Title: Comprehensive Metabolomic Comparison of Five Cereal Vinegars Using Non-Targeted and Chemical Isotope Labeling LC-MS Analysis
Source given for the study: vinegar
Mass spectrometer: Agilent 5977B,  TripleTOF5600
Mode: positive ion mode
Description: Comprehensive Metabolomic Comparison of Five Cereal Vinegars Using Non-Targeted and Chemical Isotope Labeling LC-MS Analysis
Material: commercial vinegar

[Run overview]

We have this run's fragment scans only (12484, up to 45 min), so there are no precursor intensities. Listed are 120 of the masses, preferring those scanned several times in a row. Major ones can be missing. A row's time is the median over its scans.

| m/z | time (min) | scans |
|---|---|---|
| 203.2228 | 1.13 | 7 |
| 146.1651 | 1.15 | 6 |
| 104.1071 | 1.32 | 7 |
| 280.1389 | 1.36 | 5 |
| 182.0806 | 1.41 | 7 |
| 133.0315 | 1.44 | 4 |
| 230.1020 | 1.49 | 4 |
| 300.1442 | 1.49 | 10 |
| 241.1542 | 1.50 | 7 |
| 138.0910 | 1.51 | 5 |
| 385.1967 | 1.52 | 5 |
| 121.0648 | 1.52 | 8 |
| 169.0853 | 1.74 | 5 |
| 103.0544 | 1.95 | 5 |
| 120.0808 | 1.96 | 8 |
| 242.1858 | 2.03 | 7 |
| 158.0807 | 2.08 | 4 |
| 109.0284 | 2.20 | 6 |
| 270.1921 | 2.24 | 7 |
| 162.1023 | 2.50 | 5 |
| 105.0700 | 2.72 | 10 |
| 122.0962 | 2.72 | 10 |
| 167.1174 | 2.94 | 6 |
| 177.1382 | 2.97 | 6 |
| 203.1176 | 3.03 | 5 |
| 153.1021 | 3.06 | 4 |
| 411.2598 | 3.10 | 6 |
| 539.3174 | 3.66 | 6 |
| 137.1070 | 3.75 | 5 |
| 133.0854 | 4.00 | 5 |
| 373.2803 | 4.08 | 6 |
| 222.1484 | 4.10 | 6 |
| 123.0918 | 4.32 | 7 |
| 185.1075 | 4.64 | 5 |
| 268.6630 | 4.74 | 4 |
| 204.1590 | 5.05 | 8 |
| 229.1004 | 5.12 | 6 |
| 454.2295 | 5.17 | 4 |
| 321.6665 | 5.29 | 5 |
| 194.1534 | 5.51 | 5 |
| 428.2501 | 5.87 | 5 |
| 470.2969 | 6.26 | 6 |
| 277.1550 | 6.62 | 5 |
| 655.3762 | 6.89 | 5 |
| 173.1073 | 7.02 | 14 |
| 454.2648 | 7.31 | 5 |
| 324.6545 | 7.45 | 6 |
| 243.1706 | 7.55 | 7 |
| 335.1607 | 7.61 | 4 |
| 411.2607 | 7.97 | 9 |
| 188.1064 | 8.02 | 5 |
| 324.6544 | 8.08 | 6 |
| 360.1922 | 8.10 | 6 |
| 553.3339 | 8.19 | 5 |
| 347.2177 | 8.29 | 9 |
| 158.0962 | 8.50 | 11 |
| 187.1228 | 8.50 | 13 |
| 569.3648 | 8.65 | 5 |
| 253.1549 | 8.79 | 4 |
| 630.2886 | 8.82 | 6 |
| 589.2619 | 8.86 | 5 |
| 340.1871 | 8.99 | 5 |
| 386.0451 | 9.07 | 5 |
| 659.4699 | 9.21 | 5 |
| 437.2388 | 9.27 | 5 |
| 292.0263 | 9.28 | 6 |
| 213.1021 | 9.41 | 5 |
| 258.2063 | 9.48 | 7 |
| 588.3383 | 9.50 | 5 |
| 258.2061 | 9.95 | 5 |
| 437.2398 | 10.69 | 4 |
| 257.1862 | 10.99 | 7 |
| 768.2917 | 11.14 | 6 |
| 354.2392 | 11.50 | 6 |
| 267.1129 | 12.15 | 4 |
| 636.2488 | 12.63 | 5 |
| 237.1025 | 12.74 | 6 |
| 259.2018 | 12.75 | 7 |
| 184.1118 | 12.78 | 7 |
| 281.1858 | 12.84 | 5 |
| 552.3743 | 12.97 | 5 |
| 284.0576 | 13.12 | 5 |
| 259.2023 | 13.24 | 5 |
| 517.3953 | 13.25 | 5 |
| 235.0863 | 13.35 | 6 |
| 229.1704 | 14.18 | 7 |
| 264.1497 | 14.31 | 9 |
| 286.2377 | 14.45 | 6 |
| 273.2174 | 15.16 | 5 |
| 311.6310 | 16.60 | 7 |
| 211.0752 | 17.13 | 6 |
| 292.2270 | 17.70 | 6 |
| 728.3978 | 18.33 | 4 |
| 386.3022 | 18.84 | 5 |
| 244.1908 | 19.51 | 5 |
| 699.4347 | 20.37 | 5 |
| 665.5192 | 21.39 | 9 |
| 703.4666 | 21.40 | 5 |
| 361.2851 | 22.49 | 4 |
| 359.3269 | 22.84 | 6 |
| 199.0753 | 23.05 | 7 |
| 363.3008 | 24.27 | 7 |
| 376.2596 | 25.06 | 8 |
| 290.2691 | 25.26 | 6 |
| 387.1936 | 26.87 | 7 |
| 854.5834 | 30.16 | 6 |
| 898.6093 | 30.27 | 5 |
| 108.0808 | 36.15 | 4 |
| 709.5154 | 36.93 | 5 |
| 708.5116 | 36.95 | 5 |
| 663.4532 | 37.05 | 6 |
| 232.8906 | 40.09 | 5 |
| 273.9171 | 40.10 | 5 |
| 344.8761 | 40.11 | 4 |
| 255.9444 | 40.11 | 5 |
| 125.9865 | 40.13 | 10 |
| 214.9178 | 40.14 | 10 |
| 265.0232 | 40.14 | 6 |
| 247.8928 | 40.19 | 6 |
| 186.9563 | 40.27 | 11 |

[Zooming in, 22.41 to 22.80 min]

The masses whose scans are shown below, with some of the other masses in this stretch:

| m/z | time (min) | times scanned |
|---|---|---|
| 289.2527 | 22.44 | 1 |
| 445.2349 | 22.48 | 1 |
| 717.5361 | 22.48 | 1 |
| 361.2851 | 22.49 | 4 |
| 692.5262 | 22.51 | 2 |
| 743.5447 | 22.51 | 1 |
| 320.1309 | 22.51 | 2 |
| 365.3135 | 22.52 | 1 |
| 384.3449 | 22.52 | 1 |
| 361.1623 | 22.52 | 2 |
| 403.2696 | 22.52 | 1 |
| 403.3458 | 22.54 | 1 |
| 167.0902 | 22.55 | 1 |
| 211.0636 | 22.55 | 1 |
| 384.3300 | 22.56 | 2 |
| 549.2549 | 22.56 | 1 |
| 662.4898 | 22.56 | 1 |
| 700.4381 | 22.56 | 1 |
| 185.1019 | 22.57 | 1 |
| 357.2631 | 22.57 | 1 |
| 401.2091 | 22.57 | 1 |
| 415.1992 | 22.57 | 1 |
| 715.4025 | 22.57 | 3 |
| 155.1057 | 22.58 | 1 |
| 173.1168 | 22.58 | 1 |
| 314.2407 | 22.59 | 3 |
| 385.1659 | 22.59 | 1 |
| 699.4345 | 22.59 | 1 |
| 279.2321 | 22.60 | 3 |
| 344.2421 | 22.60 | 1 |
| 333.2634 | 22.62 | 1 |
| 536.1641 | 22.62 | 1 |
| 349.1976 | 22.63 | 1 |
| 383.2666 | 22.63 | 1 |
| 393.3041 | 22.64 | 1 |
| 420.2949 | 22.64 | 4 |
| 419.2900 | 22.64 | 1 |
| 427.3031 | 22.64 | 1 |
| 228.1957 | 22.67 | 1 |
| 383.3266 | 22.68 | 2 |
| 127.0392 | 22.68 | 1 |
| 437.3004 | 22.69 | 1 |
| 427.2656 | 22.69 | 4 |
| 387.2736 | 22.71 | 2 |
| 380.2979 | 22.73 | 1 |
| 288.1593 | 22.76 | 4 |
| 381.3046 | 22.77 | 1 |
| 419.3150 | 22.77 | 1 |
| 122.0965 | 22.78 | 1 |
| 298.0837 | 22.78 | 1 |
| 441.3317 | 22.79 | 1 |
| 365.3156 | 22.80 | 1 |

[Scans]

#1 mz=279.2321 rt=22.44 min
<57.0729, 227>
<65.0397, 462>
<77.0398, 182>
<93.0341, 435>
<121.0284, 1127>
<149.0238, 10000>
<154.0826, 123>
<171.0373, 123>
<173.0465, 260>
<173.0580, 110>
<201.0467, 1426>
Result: Tentative composition C18H31O2+. This spectrum alone may not be enough to confirm it. Much of the strong signal is not assigned to this ion.

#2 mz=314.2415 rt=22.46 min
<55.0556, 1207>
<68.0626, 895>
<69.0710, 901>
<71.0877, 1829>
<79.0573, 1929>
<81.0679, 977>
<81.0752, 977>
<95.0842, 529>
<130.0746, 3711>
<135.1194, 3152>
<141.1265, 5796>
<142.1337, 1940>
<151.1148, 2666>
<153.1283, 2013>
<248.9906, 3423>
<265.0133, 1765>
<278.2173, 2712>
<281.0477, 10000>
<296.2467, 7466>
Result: Tentative composition C18H33O4+. The selected precursor is its M+1 isotope peak.

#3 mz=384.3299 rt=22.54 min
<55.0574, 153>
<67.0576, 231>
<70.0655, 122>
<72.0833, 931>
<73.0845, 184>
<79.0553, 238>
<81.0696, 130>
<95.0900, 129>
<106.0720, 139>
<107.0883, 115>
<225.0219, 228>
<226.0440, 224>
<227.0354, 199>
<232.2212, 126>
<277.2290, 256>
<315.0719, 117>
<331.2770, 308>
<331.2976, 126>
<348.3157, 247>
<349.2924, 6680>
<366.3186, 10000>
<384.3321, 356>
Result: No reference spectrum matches. Ranked ion formulas (unconfirmed): C23H46NOS+ 0.25. Mass differences fit H2O to 366.3186, H2O + NH3 to 349.2924.

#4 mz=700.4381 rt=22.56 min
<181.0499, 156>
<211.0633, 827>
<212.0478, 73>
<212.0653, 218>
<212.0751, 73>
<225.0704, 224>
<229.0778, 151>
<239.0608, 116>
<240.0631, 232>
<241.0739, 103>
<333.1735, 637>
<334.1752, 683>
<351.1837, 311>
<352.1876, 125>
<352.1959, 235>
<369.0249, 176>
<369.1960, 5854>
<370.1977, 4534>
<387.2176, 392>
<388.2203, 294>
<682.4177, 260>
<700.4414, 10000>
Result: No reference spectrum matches. Formula: undetermined.

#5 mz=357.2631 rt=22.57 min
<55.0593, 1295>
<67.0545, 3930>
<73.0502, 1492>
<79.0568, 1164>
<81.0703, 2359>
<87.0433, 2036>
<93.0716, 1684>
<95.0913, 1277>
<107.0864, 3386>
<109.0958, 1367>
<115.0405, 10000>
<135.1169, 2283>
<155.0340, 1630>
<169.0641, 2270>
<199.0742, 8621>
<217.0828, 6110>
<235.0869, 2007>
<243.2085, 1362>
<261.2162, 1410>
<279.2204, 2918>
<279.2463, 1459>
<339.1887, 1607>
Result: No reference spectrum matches. Formula: undetermined. Fragments with one fitting formula: 135.1169 C10H15+, 107.0864 C8H11+, 87.0433 C4H7O2+, 81.0703 C6H9+, 67.0545 C5H7+.

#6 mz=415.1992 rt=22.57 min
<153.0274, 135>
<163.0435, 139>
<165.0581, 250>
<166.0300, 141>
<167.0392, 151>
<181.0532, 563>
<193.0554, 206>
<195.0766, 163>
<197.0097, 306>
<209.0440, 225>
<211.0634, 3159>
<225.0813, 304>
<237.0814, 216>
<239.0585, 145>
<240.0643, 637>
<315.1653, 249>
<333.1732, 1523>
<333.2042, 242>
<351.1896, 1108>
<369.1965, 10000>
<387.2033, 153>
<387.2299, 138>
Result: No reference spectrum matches. Ranked ion formulas (unconfirmed): C19H32N2O6P+ 0.25; C18H31N4O5S+ 0.08. Mass differences fit CH2O2 to 369.1965.

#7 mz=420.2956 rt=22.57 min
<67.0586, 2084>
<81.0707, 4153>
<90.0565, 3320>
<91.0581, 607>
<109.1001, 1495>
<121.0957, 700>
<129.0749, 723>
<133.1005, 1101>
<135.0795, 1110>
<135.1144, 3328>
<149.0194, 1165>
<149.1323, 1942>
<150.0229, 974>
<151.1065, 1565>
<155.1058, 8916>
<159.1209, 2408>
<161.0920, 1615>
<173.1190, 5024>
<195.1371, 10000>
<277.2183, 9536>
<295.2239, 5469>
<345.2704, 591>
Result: Tentative composition C24H39N2O4+. The selected precursor is its M+1 isotope peak. Confidence 0.56.

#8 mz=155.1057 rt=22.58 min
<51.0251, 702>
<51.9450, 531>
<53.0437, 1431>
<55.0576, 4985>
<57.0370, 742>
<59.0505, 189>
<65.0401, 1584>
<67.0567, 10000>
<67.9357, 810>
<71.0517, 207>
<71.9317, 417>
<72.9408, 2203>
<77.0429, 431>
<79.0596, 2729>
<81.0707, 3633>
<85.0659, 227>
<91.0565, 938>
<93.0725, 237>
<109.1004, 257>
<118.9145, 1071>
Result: Tentative composition C9H15O2+. Possibly formed in the source. Much of the strong signal is not assigned to this ion.

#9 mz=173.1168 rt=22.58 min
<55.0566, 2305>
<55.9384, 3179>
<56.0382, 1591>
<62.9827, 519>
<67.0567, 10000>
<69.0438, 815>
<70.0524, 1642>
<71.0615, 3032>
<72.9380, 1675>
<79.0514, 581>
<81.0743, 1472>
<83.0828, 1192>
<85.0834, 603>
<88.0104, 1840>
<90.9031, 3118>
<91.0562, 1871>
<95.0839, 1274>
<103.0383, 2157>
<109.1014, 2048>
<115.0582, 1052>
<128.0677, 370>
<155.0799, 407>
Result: C9H17O3+; most likely C9H16O3 as [M+H]+. No structure assigned. Much of the strong signal is not assigned to this ion.

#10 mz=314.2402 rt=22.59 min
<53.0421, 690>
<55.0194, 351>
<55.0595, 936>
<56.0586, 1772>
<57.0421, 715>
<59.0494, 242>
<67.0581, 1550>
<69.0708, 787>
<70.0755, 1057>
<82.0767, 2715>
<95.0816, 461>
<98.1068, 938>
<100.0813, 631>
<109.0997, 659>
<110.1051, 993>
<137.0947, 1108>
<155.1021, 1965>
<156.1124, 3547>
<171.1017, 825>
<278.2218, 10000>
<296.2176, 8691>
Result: Ion formula C18H33O4+; adduct and structure open. The selected precursor is its M+1 isotope peak.

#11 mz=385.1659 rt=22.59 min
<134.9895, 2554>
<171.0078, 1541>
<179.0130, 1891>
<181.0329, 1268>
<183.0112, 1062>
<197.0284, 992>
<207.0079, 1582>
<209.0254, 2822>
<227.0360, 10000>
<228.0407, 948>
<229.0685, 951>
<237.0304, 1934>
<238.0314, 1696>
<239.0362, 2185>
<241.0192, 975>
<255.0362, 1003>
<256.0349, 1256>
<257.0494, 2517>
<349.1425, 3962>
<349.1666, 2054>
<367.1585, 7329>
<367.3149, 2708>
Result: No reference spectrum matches. Ranked ion formulas (unconfirmed): C20H22FN4O3+ 0.26.

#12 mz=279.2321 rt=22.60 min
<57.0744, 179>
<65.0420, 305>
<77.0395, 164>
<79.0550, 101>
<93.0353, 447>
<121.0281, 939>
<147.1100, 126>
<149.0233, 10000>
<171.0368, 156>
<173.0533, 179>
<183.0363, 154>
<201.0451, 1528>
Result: Tentative composition C18H31O2+. Possibly formed in the source. Much of the strong signal is not assigned to this ion.

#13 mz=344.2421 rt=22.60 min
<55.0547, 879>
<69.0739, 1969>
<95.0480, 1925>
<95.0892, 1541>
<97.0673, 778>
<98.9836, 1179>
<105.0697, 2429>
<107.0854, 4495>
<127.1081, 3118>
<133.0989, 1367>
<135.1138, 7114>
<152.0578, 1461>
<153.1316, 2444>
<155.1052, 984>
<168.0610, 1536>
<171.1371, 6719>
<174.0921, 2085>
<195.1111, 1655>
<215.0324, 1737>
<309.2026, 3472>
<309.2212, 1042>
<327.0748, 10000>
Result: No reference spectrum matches. Formula: undetermined. Fragments with one fitting formula: 107.0854 C8H11+, 105.0697 C8H9+, 55.0547 C4H7+.

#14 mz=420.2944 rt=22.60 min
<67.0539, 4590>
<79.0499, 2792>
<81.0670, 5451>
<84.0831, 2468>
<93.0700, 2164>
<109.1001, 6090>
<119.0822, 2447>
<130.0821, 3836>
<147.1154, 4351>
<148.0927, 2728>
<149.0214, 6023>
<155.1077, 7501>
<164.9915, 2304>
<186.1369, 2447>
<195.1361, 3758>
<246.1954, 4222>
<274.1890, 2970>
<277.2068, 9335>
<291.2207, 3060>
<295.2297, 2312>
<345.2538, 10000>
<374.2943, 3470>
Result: Tentative composition C24H39N2O4+. The selected precursor is its M+1 isotope peak. Confidence 0.78.

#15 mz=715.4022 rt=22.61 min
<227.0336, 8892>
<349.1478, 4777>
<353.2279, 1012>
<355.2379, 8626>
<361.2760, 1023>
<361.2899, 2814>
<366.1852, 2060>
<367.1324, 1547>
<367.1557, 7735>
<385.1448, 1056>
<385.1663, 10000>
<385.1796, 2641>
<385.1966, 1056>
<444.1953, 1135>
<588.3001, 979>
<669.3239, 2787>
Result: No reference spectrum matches. Ranked ion formulas (unconfirmed): C38H60NaO11+ 0.10.

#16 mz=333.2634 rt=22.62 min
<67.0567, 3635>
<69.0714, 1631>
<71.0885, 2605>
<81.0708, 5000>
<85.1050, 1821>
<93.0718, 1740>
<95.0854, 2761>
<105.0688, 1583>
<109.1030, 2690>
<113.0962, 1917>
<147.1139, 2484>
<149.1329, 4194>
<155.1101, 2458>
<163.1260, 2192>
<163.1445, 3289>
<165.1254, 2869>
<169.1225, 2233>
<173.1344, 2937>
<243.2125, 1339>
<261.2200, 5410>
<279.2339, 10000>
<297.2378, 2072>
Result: Tentative composition C18H37O5+.

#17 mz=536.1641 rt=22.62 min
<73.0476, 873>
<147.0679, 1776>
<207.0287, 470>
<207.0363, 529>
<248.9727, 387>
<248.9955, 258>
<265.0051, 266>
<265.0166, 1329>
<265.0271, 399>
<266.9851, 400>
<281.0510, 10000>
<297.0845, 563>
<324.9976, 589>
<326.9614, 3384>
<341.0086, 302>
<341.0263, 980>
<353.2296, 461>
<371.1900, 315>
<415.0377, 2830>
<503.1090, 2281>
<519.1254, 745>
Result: Reads as siloxane background ion. Confidence 0.95.

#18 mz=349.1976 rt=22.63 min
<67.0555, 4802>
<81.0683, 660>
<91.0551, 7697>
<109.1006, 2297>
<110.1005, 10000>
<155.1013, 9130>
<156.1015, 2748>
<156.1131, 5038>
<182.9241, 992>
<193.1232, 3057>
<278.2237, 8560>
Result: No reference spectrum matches. Formula: undetermined. Fragments with one fitting formula: 91.0551 C7H7+, 67.0555 C5H7+. Possible markers: 91.0551 (benzyl or tropylium).

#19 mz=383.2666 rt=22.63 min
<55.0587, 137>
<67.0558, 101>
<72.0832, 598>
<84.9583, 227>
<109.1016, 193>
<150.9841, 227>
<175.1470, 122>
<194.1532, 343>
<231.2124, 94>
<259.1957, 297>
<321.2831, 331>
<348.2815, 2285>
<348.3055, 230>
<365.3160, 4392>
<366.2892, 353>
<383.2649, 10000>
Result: Ion formula C22H36N2NaO2+; adduct and structure open. Another ion of the same compound would help confirm this.

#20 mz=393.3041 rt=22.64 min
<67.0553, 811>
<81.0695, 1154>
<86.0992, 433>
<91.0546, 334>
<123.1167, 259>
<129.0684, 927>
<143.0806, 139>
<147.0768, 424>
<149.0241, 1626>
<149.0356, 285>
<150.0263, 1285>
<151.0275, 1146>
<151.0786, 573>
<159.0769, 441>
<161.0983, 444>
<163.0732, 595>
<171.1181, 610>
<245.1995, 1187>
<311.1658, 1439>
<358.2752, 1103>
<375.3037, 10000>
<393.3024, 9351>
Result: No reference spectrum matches. Formula: undetermined. Fragments with one fitting formula: 171.1181 C13H15+, 81.0695 C6H9+, 67.0553 C5H7+.

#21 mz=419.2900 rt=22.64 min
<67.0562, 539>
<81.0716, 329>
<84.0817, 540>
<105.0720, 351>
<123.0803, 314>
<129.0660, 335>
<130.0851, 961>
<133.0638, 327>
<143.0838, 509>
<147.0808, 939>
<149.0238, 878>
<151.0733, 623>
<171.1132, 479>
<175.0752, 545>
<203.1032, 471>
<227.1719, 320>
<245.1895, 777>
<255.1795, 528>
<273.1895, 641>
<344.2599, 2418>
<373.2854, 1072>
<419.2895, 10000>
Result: Tentative composition C24H39N2O4+. Confidence 0.89.
Assigned peaks:
419.2895: C24H39N2O4+ precursor
373.2854: C23H37N2O2+ loss of CH2O2
344.2599: C22H34NO2+ loss of C2H5NO2
245.1895: C17H25O+
203.1032: C8H15N2O4+
175.0752: C11H11O2+
171.1132: C8H15N2O2+
149.0238: C8H5O3+
147.0808: C10H11O+
133.0638: C9H9O+
130.0851: C6H12NO2+
129.0660: C5H9N2O2+
123.0803: C8H11O+
84.0817: C5H10N+
Structure candidates for C24H38N2O4 [M+H]+, most likely first:
2-[[4-[(tetradecanoylamino)methyl]benzoyl]amino]acetic acid, CCCCCCCCCCCCCC(=O)NCc1ccc(C(=O)NCC(=O)O)cc1, p=0.13
CCC(C(=O)OCC1CC2C3CCC(C3)C2C1COC(=O)C(CC)N1CC1)N1CC1, p=0.08
none of these, p=0.79

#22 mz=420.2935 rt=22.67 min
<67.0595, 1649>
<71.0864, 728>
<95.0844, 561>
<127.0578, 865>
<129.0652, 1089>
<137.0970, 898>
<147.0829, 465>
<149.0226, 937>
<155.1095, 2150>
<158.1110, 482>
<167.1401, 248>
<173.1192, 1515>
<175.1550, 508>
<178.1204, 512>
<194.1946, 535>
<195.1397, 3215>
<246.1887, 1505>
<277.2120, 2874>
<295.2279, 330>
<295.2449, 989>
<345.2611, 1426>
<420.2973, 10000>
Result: Tentative composition C24H39N2O4+. The selected precursor is its M+1 isotope peak.

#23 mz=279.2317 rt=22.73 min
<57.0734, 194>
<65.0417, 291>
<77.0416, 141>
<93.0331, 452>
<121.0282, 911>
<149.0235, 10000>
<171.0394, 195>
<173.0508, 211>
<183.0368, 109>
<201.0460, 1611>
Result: Tentative composition C18H31O2+. This spectrum alone may not be enough to confirm it. Much of the strong signal is not assigned to this ion.

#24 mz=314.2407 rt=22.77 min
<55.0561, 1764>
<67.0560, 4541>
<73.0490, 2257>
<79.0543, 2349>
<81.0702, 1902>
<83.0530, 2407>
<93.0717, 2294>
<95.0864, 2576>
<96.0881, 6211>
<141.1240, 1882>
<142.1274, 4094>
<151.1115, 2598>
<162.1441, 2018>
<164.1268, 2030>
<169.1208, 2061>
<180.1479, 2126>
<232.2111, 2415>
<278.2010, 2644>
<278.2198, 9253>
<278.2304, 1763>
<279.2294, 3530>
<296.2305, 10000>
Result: Tentative composition C18H33O4+. The selected precursor is its M+1 isotope peak.

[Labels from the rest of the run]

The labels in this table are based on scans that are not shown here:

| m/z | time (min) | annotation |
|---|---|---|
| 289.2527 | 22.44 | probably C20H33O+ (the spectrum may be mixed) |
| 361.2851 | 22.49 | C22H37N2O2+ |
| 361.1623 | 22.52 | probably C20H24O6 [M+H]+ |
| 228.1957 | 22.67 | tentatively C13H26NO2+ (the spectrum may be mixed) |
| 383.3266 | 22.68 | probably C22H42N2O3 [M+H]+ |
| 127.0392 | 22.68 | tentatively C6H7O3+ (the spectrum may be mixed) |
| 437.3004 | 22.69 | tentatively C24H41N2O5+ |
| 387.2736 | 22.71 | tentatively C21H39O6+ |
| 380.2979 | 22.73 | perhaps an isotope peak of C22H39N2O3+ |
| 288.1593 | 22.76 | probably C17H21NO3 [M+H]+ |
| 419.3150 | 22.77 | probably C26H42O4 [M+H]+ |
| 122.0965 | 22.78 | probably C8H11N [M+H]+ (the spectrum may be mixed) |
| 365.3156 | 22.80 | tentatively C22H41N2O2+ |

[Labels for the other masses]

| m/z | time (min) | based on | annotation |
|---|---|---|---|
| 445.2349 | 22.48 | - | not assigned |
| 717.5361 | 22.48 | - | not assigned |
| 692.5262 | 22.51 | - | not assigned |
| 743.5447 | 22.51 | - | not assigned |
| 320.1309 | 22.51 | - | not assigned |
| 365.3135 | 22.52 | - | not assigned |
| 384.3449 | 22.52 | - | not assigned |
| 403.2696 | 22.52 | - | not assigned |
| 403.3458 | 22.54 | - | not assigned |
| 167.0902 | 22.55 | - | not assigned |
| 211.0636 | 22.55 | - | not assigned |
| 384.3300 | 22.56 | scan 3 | not assigned |
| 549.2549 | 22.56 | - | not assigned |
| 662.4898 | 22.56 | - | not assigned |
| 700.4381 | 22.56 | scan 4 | not assigned |
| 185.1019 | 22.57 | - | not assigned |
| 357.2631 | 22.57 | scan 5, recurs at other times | not assigned (perhaps background, or a peak's tail) |
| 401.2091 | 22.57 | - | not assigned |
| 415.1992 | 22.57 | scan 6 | not assigned |
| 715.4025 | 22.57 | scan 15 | not assigned |
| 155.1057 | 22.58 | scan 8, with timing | probably [M+H-H2O]+ of the molecule that gives 173.1168 (C9H16O3) |
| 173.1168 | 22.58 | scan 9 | probably C9H16O3 [M+H]+ (the spectrum may be mixed) |
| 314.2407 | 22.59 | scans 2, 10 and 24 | perhaps an isotope peak of C18H33O4+ |
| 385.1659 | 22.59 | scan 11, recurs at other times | not assigned (perhaps background, or a peak's tail) |
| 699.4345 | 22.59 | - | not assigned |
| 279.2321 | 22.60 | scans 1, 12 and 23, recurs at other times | tentatively C18H31O2+ (the spectrum may be mixed) (perhaps background, or a peak's tail) |
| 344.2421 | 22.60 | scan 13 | not assigned |
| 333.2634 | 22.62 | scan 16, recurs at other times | tentatively C18H37O5+ (perhaps background, or a peak's tail) |
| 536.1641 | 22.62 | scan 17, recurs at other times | probably a siloxane background ion (perhaps background, or a peak's tail) |
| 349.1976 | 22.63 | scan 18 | not assigned |
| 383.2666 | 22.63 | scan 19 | probably C22H36N2NaO2+ |
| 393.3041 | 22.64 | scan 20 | not assigned |
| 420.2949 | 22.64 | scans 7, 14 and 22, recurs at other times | perhaps an isotope peak of C24H39N2O4+ (perhaps background, or a peak's tail) |
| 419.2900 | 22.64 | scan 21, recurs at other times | tentatively C24H39N2O4+ (perhaps background, or a peak's tail) |
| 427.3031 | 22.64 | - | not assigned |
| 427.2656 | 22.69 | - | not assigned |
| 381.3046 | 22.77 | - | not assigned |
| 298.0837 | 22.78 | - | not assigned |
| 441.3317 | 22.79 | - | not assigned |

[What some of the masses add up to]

- At 22.58 min, 2 masses probably come from one molecule, C9H16O3: 173.1168 [M+H]+ and 155.1057 [M+H-H2O]+.